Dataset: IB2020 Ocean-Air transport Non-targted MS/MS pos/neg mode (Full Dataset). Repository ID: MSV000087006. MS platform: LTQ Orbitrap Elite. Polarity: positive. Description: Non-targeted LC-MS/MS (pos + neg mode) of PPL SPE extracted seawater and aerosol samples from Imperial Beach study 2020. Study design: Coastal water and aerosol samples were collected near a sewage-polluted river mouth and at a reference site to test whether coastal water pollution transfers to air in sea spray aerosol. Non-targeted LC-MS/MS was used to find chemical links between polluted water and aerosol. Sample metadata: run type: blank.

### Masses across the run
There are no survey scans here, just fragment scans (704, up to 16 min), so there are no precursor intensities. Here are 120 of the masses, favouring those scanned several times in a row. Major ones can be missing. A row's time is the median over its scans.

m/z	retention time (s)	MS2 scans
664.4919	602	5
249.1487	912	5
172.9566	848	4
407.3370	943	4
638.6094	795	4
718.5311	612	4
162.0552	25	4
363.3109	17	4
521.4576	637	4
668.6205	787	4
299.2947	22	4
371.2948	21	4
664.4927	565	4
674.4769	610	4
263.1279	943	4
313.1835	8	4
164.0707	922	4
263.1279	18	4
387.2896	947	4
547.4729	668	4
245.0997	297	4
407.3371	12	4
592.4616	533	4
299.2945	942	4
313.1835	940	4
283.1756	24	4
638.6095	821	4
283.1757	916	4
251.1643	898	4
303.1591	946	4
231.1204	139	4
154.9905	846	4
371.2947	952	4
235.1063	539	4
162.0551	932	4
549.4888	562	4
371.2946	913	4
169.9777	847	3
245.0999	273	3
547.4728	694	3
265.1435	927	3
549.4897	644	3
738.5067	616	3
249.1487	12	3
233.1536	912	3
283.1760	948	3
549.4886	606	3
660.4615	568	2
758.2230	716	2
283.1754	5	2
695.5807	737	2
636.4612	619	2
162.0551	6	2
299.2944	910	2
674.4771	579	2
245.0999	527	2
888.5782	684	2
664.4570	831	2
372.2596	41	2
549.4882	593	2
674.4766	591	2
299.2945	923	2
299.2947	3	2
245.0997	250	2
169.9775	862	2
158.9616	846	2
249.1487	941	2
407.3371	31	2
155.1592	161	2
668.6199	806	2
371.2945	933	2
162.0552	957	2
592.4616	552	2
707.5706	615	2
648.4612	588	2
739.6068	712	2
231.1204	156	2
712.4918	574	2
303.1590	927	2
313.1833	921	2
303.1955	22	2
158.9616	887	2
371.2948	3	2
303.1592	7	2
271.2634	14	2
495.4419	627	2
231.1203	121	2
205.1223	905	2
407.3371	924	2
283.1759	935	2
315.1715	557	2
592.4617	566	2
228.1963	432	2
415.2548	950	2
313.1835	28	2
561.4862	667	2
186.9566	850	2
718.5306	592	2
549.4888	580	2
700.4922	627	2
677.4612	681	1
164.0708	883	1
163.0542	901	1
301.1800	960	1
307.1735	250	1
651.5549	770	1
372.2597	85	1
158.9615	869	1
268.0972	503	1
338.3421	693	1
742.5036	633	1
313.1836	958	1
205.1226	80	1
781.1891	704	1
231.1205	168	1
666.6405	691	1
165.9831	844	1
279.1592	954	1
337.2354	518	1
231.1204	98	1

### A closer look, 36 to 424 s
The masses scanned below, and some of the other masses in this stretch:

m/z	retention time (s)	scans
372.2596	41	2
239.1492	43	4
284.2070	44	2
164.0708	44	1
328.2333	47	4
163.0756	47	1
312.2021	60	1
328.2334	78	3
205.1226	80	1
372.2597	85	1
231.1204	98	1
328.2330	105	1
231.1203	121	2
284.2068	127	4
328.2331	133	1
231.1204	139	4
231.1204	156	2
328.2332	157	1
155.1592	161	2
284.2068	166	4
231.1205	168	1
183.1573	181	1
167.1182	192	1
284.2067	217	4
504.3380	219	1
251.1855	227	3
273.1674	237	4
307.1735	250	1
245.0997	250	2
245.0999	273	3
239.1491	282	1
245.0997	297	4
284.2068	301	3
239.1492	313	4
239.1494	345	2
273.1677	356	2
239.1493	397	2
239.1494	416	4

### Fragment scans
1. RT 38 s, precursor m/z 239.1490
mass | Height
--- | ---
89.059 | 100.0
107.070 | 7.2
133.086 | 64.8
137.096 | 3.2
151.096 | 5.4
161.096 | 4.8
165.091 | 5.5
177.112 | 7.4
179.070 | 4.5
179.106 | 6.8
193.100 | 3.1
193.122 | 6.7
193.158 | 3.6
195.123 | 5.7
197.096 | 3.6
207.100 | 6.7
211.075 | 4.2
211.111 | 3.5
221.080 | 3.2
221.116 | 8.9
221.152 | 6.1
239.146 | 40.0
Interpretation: [M+H]+ of C10H22O6; best candidate, uncertain: pentaethylene glycol, OCCOCCOCCOCCOCCO. Class: Organooxygen compounds.
Structure candidates for C10H22O6 [M+H]+, most likely first: pentaethylene glycol, OCCOCCOCCOCCOCCO: 0.58; none of these: 0.42
Peak assignments: 239.146 C10H23O6+ precursor; 195.123 C8H19O5+ (C2H4O lost); 177.112 C8H17O4+ (C2H6O2 lost); 151.096 C6H15O4+ (C4H8O2 lost); 133.086 C6H13O3+; 107.070 C4H11O3+; 89.059 C4H9O2+

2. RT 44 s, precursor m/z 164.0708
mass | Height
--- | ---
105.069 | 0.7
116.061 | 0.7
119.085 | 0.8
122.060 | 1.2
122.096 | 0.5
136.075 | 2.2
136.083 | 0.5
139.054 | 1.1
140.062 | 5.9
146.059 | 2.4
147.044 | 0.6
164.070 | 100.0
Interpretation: Tentative composition C9H10NO2+.

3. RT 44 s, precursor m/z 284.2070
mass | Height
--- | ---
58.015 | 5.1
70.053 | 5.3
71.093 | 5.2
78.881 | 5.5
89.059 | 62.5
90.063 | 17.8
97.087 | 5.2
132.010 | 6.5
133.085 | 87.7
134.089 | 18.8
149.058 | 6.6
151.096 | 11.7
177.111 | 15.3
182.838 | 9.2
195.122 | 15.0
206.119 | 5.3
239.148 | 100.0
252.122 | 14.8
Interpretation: C12H30NO6+; most likely C12H26O6 as [M+NH4]+. No structure assigned. A better scan would help confirm this.
Peak assignments: 239.148 C10H23O6+ (C2H7N lost); 195.122 C8H19O5+ (C4H11NO lost); 151.096 C6H15O4+; 133.085 C6H13O3+; 89.059 C4H9O2+

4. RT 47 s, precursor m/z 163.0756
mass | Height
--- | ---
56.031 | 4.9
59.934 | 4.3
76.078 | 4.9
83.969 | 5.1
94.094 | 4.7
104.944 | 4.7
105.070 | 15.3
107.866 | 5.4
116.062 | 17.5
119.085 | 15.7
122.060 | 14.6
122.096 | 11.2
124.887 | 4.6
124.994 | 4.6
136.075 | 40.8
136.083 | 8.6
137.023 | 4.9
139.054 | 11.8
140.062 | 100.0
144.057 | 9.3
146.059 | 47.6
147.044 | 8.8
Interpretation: Composition C10H11O2+; not identified further. A better scan would help confirm this.

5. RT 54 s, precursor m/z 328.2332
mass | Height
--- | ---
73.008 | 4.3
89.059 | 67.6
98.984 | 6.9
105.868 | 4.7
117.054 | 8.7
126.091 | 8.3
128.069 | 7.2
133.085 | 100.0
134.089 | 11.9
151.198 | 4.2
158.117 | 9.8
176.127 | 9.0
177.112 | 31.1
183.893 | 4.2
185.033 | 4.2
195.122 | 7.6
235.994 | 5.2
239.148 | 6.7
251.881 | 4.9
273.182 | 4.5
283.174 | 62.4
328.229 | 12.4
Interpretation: [M+NH4]+ of C14H30O7; best candidate, uncertain: CCOCCOCCOCCOCCOCCOCCO. Class: Organooxygen compounds.
Structure candidates for C14H30O7 [M+NH4]+, most likely first: CCOCCOCCOCCOCCOCCOCCO: 0.60; none of these: 0.40
Peak assignments: 328.229 C14H34NO7+ precursor; 283.174 C12H27O7+ (C2H7N lost); 239.148 C10H23O6+ (C4H11NO lost); 195.122 C8H19O5+; 177.112 C8H17O4+; 176.127 C8H18NO3+; 158.117 C8H16NO2+; 133.085 C6H13O3+; 117.054 C5H9O3+; 89.059 C4H9O2+

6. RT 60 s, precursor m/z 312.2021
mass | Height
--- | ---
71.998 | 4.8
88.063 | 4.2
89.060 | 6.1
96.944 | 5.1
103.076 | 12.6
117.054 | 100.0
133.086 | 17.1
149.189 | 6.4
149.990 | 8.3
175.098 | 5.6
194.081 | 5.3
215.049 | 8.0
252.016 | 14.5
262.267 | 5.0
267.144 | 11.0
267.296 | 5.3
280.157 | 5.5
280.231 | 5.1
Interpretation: C13H30NO7+; most likely C13H26O7 as [M+NH4]+. No structure assigned. A better scan would help confirm this.
Structure candidates for C13H26O7 [M+NH4]+, most likely first: CCOCCOCCOCCOCCOCC(=O)OC: 0.06; CCOC(=O)CCOCCOCCOCCOCCO: 0.06; none of these: 0.88
Peak assignments: 133.086 C6H13O3+; 117.054 C5H9O3+; 103.076 C5H11O2+; 89.060 C4H9O2+

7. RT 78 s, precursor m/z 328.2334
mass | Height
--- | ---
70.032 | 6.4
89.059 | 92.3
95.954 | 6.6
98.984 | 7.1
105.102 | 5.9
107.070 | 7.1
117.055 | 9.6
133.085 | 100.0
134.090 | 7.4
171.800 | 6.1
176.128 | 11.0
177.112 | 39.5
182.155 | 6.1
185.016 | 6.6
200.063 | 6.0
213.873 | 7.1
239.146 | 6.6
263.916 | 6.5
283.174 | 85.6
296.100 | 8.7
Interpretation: [M+NH4]+ of C14H30O7; best candidate, uncertain: CCOCCOCCOCCOCCOCCOCCO. Class: Organooxygen compounds.
Structure candidates for C14H30O7 [M+NH4]+, most likely first: CCOCCOCCOCCOCCOCCOCCO: 0.60; none of these: 0.40
Peak assignments: 283.174 C12H27O7+ (C2H7N lost); 177.112 C8H17O4+; 176.128 C8H18NO3+; 133.085 C6H13O3+; 117.055 C5H9O3+; 107.070 C4H11O3+; 89.059 C4H9O2+

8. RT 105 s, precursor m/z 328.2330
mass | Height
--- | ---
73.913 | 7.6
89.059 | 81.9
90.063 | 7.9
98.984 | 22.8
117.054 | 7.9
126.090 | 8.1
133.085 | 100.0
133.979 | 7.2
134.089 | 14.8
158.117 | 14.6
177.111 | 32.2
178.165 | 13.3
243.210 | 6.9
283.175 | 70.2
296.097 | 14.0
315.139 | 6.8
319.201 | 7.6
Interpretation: [M+NH4]+ of C14H30O7; best candidate, uncertain: CCOCCOCCOCCOCCOCCOCCO. Class: Organooxygen compounds.
Structure candidates for C14H30O7 [M+NH4]+, most likely first: CCOCCOCCOCCOCCOCCOCCO: 0.59; none of these: 0.41
Peak assignments: 283.175 C12H27O7+ (C2H7N lost); 177.111 C8H17O4+; 158.117 C8H16NO2+; 133.085 C6H13O3+; 117.054 C5H9O3+; 89.059 C4H9O2+

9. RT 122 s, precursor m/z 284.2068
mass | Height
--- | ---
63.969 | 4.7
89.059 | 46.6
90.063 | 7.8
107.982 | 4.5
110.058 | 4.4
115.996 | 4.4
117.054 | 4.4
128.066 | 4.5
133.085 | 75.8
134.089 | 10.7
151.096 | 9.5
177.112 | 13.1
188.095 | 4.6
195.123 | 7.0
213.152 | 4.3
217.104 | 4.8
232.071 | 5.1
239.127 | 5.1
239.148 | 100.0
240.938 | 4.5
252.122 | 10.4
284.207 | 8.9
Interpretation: Tentative composition C12H30NO6+. A better scan would help confirm this.
Peak assignments: 284.207 C12H30NO6+ precursor; 239.148 C10H23O6+ (C2H7N lost); 151.096 C6H15O4+; 133.085 C6H13O3+; 117.054 C5H9O3+; 89.059 C4H9O2+

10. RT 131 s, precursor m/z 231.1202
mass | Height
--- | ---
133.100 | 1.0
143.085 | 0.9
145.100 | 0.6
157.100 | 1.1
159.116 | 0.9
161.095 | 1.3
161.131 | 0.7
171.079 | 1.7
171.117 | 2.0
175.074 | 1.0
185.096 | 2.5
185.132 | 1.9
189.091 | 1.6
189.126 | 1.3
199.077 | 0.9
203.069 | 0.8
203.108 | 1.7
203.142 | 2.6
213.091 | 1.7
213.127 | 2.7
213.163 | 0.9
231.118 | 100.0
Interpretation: Composition C9H20NaO5+; not identified further. Another ion of the same compound would help confirm this.

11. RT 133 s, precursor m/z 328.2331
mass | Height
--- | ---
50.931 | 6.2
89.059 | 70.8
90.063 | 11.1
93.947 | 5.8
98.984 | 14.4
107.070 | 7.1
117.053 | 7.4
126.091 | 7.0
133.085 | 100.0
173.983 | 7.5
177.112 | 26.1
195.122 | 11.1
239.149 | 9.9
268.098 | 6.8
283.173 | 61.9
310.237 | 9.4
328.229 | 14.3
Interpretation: [M+NH4]+ of C14H30O7; best candidate, uncertain: CCOCCOCCOCCOCCOCCOCCO. Class: Organooxygen compounds.
Structure candidates for C14H30O7 [M+NH4]+, most likely first: CCOCCOCCOCCOCCOCCOCCO: 0.61; none of these: 0.39
Peak assignments: 328.229 C14H34NO7+ precursor; 283.173 C12H27O7+ (C2H7N lost); 195.122 C8H19O5+; 177.112 C8H17O4+; 133.085 C6H13O3+; 117.053 C5H9O3+; 107.070 C4H11O3+; 89.059 C4H9O2+

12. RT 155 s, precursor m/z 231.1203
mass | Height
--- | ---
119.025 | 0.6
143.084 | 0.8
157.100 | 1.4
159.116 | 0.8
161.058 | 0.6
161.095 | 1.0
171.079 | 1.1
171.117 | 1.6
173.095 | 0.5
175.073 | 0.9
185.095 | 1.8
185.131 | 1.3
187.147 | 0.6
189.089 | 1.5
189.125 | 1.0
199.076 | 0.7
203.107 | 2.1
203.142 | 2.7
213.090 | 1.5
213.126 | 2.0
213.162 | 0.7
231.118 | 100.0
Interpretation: Composition C9H20NaO5+; not identified further. Another ion of the same compound would help confirm this.

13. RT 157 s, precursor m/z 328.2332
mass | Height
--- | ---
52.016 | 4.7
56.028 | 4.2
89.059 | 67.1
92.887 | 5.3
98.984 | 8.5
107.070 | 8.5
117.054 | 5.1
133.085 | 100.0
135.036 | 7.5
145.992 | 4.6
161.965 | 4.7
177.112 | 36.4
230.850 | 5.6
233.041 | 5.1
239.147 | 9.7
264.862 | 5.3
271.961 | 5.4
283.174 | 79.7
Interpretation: [M+NH4]+ of C14H30O7; best candidate, uncertain: CCOCCOCCOCCOCCOCCOCCO. Class: Organooxygen compounds.
Structure candidates for C14H30O7 [M+NH4]+, most likely first: CCOCCOCCOCCOCCOCCOCCO: 0.61; none of these: 0.39
Peak assignments: 283.174 C12H27O7+ (C2H7N lost); 177.112 C8H17O4+; 133.085 C6H13O3+; 117.054 C5H9O3+; 107.070 C4H11O3+; 89.059 C4H9O2+

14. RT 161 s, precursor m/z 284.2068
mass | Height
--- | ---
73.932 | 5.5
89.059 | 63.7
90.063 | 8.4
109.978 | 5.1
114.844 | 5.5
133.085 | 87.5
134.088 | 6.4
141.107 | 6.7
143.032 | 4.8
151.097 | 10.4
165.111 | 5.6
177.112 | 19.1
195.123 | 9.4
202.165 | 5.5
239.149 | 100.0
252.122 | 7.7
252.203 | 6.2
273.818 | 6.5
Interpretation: Tentative composition C12H30NO6+. This spectrum alone may not be enough to confirm it.
Peak assignments: 239.149 C10H23O6+ (C2H7N lost); 165.111 C7H17O4+; 151.097 C6H15O4+; 133.085 C6H13O3+; 89.059 C4H9O2+

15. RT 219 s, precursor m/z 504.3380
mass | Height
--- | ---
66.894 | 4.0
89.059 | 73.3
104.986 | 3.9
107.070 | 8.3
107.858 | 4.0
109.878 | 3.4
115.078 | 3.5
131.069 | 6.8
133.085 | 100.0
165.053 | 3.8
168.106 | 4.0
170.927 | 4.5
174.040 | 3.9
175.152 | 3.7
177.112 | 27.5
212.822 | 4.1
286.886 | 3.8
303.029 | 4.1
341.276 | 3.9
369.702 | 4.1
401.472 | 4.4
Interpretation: [M+NH4]+ of C22H46O11; best candidate, uncertain: CCOCCOCCOCCOCCOCCOCCOCCOCCOCCOCCO. Class: Organooxygen compounds.
Structure candidates for C22H46O11 [M+NH4]+, most likely first: CCOCCOCCOCCOCCOCCOCCOCCOCCOCCOCCO: 0.60; OCCOCCOCCOCCOCCCCOCCOCCOCCOCCOCCO: 0.03; none of these: 0.37
Peak assignments: 177.112 C8H17O4+; 133.085 C6H13O3+; 131.069 C6H11O3+; 107.070 C4H11O3+; 89.059 C4H9O2+

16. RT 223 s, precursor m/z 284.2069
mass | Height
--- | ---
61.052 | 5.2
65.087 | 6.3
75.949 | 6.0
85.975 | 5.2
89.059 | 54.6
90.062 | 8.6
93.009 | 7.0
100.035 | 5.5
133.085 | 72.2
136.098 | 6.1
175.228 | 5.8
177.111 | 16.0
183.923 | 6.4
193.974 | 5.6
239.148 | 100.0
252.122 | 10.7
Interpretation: Tentative composition C12H30NO6+. Another ion of the same compound would help confirm this.
Peak assignments: 239.148 C10H23O6+ (C2H7N lost); 133.085 C6H13O3+; 89.059 C4H9O2+

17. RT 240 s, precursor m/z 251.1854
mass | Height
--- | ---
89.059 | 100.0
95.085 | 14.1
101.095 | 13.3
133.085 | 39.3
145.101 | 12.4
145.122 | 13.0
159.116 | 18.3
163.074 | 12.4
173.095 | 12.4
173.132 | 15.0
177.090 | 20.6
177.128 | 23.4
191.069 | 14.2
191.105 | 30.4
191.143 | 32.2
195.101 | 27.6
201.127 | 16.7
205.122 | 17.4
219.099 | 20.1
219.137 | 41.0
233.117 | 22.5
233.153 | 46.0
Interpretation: [M+H]+ of C12H26O5; a weak lead is Tetraethyleneglycol monobutyl ether, CCCCOCCOCCOCCOCCO or something close to it.

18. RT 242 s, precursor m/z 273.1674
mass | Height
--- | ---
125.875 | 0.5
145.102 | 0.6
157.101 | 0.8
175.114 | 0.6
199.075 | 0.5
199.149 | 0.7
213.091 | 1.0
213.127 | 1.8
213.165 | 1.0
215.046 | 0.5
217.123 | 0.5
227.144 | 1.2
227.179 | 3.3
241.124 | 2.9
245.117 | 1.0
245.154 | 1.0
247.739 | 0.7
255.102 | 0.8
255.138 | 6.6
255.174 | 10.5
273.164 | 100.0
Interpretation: Composition C12H26NaO5+; not identified further. Another ion of the same compound would help confirm this.

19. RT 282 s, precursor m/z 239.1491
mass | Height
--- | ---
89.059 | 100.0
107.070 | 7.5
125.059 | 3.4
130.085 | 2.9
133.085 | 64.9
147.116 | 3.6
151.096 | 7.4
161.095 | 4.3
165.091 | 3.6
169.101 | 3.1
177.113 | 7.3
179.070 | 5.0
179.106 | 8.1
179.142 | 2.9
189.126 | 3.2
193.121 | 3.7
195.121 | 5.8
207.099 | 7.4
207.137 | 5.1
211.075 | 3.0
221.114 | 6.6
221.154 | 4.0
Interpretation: [M+H]+ of C10H22O6; best candidate, uncertain: pentaethylene glycol, OCCOCCOCCOCCOCCO. Class: Organooxygen compounds.
Structure candidates for C10H22O6 [M+H]+, most likely first: pentaethylene glycol, OCCOCCOCCOCCOCCO: 0.59; none of these: 0.41
Peak assignments: 195.121 C8H19O5+ (C2H4O lost); 151.096 C6H15O4+ (C4H8O2 lost); 133.085 C6H13O3+; 107.070 C4H11O3+; 89.059 C4H9O2+

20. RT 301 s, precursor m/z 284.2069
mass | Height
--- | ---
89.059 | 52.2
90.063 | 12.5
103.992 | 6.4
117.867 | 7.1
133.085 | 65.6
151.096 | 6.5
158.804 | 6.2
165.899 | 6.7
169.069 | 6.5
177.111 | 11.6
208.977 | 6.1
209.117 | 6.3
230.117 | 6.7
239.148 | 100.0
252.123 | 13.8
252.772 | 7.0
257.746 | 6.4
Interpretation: Tentative composition C12H30NO6+. This spectrum alone may not be enough to confirm it.
Peak assignments: 239.148 C10H23O6+ (C2H7N lost); 151.096 C6H15O4+; 133.085 C6H13O3+; 89.059 C4H9O2+

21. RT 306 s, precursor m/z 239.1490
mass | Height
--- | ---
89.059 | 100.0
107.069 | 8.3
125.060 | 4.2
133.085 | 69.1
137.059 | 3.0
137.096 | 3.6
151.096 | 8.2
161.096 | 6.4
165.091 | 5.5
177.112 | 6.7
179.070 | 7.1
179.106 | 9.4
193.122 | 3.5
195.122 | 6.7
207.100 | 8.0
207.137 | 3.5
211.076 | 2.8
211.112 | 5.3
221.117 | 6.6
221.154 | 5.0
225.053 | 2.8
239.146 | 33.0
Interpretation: [M+H]+ of C10H22O6; best candidate, uncertain: pentaethylene glycol, OCCOCCOCCOCCOCCO. Class: Organooxygen compounds.
Structure candidates for C10H22O6 [M+H]+, most likely first: pentaethylene glycol, OCCOCCOCCOCCOCCO: 0.59; none of these: 0.41
Peak assignments: 239.146 C10H23O6+ precursor; 195.122 C8H19O5+ (C2H4O lost); 177.112 C8H17O4+ (C2H6O2 lost); 151.096 C6H15O4+ (C4H8O2 lost); 133.085 C6H13O3+; 125.060 C7H9O2+; 107.069 C4H11O3+; 89.059 C4H9O2+

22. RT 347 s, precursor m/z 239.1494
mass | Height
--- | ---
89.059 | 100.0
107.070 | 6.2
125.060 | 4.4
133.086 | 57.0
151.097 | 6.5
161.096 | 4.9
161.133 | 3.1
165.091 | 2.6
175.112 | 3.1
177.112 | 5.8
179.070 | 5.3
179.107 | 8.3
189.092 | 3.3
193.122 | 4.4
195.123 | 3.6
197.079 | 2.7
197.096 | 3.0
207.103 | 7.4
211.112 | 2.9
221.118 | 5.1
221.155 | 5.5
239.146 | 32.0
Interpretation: [M+H]+ of C10H22O6; a weak lead is pentaethylene glycol, OCCOCCOCCOCCOCCO or something close to it. A better scan would help confirm this.
Structure candidates for C10H22O6 [M+H]+, most likely first: pentaethylene glycol, OCCOCCOCCOCCOCCO: 0.46; none of these: 0.54
Peak assignments: 239.146 C10H23O6+ precursor; 177.112 C8H17O4+ (C2H6O2 lost); 151.097 C6H15O4+ (C4H8O2 lost); 133.086 C6H13O3+; 125.060 C7H9O2+; 107.070 C4H11O3+; 89.059 C4H9O2+

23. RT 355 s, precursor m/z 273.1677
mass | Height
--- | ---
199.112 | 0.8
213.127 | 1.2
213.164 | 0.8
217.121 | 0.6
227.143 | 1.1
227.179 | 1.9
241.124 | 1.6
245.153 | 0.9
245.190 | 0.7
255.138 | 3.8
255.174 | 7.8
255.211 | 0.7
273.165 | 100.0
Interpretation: Composition C12H26NaO5+; not identified further. Another ion of the same compound would help confirm this.

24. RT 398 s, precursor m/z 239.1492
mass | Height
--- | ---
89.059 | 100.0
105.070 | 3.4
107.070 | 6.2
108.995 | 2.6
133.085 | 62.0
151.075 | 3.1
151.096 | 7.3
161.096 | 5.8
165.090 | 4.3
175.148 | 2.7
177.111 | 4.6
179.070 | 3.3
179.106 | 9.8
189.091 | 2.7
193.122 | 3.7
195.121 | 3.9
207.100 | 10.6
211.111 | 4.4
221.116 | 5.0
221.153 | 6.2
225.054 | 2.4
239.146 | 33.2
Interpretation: [M+H]+ of C10H22O6; best candidate, uncertain: pentaethylene glycol, OCCOCCOCCOCCOCCO. Class: Organooxygen compounds.
Structure candidates for C10H22O6 [M+H]+, most likely first: pentaethylene glycol, OCCOCCOCCOCCOCCO: 0.59; none of these: 0.41
Peak assignments: 239.146 C10H23O6+ precursor; 177.111 C8H17O4+ (C2H6O2 lost); 151.096 C6H15O4+ (C4H8O2 lost); 133.085 C6H13O3+; 107.070 C4H11O3+; 89.059 C4H9O2+

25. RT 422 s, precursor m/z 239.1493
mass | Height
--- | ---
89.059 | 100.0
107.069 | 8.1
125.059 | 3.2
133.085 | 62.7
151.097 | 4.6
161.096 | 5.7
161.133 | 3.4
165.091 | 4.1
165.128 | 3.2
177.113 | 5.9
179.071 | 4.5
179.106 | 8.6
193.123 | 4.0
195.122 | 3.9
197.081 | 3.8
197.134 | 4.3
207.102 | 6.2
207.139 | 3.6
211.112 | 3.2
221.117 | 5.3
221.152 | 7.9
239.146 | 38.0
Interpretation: [M+H]+ of C10H22O6; a weak lead is pentaethylene glycol, OCCOCCOCCOCCOCCO or something close to it. A better scan would help confirm this.
Structure candidates for C10H22O6 [M+H]+, most likely first: pentaethylene glycol, OCCOCCOCCOCCOCCO: 0.39; none of these: 0.61
Peak assignments: 239.146 C10H23O6+ precursor; 133.085 C6H13O3+; 107.069 C4H11O3+; 89.059 C4H9O2+

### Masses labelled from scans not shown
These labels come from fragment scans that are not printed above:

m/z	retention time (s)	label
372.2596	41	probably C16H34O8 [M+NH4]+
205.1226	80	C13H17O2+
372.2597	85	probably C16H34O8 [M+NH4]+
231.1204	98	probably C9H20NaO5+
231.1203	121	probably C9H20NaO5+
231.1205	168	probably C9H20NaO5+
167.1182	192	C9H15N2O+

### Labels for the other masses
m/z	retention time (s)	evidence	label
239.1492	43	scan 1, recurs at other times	tentatively pentaethylene glycol, C10H22O6 [M+H]+, usually a lab contaminant (perhaps background, or a peak's tail)
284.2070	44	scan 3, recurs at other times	probably C12H26O6 [M+NH4]+ (perhaps background, or a peak's tail)
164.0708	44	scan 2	tentatively C9H10NO2+
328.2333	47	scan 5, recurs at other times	tentatively CCOCCOCCOCCOCCOCCOCCO, C14H30O7 [M+NH4]+, usually a lab contaminant (perhaps background, or a peak's tail)
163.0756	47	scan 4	probably C10H11O2+
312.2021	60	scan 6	probably C13H26O7 [M+NH4]+
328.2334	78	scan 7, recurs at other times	tentatively CCOCCOCCOCCOCCOCCOCCO, C14H30O7 [M+NH4]+, usually a lab contaminant (perhaps background, or a peak's tail)
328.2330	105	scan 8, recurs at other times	tentatively CCOCCOCCOCCOCCOCCOCCO, C14H30O7 [M+NH4]+, usually a lab contaminant (perhaps background, or a peak's tail)
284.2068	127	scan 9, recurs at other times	tentatively C12H30NO6+ (perhaps background, or a peak's tail)
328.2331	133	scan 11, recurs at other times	tentatively CCOCCOCCOCCOCCOCCOCCO, C14H30O7 [M+NH4]+, usually a lab contaminant (perhaps background, or a peak's tail)
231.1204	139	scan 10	probably C9H20NaO5+
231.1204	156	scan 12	probably C9H20NaO5+
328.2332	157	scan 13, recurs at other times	tentatively CCOCCOCCOCCOCCOCCOCCO, C14H30O7 [M+NH4]+, usually a lab contaminant (perhaps background, or a peak's tail)
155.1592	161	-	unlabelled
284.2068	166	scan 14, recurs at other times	tentatively C12H30NO6+ (perhaps background, or a peak's tail)
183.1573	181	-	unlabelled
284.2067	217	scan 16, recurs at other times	tentatively C12H30NO6+ (perhaps background, or a peak's tail)
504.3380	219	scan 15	tentatively CCOCCOCCOCCOCCOCCOCCOCCOCCOCCOCCO, C22H46O11 [M+NH4]+, usually a lab contaminant
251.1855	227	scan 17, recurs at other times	tentatively Tetraethyleneglycol monobutyl ether or an isomer, C12H26O5 [M+H]+, usually a lab contaminant (perhaps background, or a peak's tail)
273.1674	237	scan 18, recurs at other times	probably C12H26NaO5+ (perhaps background, or a peak's tail)
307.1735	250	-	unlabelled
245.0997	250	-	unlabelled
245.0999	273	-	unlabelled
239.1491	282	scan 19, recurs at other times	tentatively pentaethylene glycol, C10H22O6 [M+H]+, usually a lab contaminant (perhaps background, or a peak's tail)
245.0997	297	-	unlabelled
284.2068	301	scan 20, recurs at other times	tentatively C12H30NO6+ (perhaps background, or a peak's tail)
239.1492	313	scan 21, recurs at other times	tentatively pentaethylene glycol, C10H22O6 [M+H]+, usually a lab contaminant (perhaps background, or a peak's tail)
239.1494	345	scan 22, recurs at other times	tentatively pentaethylene glycol or an isomer, C10H22O6 [M+H]+, usually a lab contaminant (perhaps background, or a peak's tail)
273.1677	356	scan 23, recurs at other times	probably C12H26NaO5+ (perhaps background, or a peak's tail)
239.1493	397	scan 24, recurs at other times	tentatively pentaethylene glycol, C10H22O6 [M+H]+, usually a lab contaminant (perhaps background, or a peak's tail)
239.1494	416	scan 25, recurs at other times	tentatively pentaethylene glycol or an isomer, C10H22O6 [M+H]+, usually a lab contaminant (perhaps background, or a peak's tail)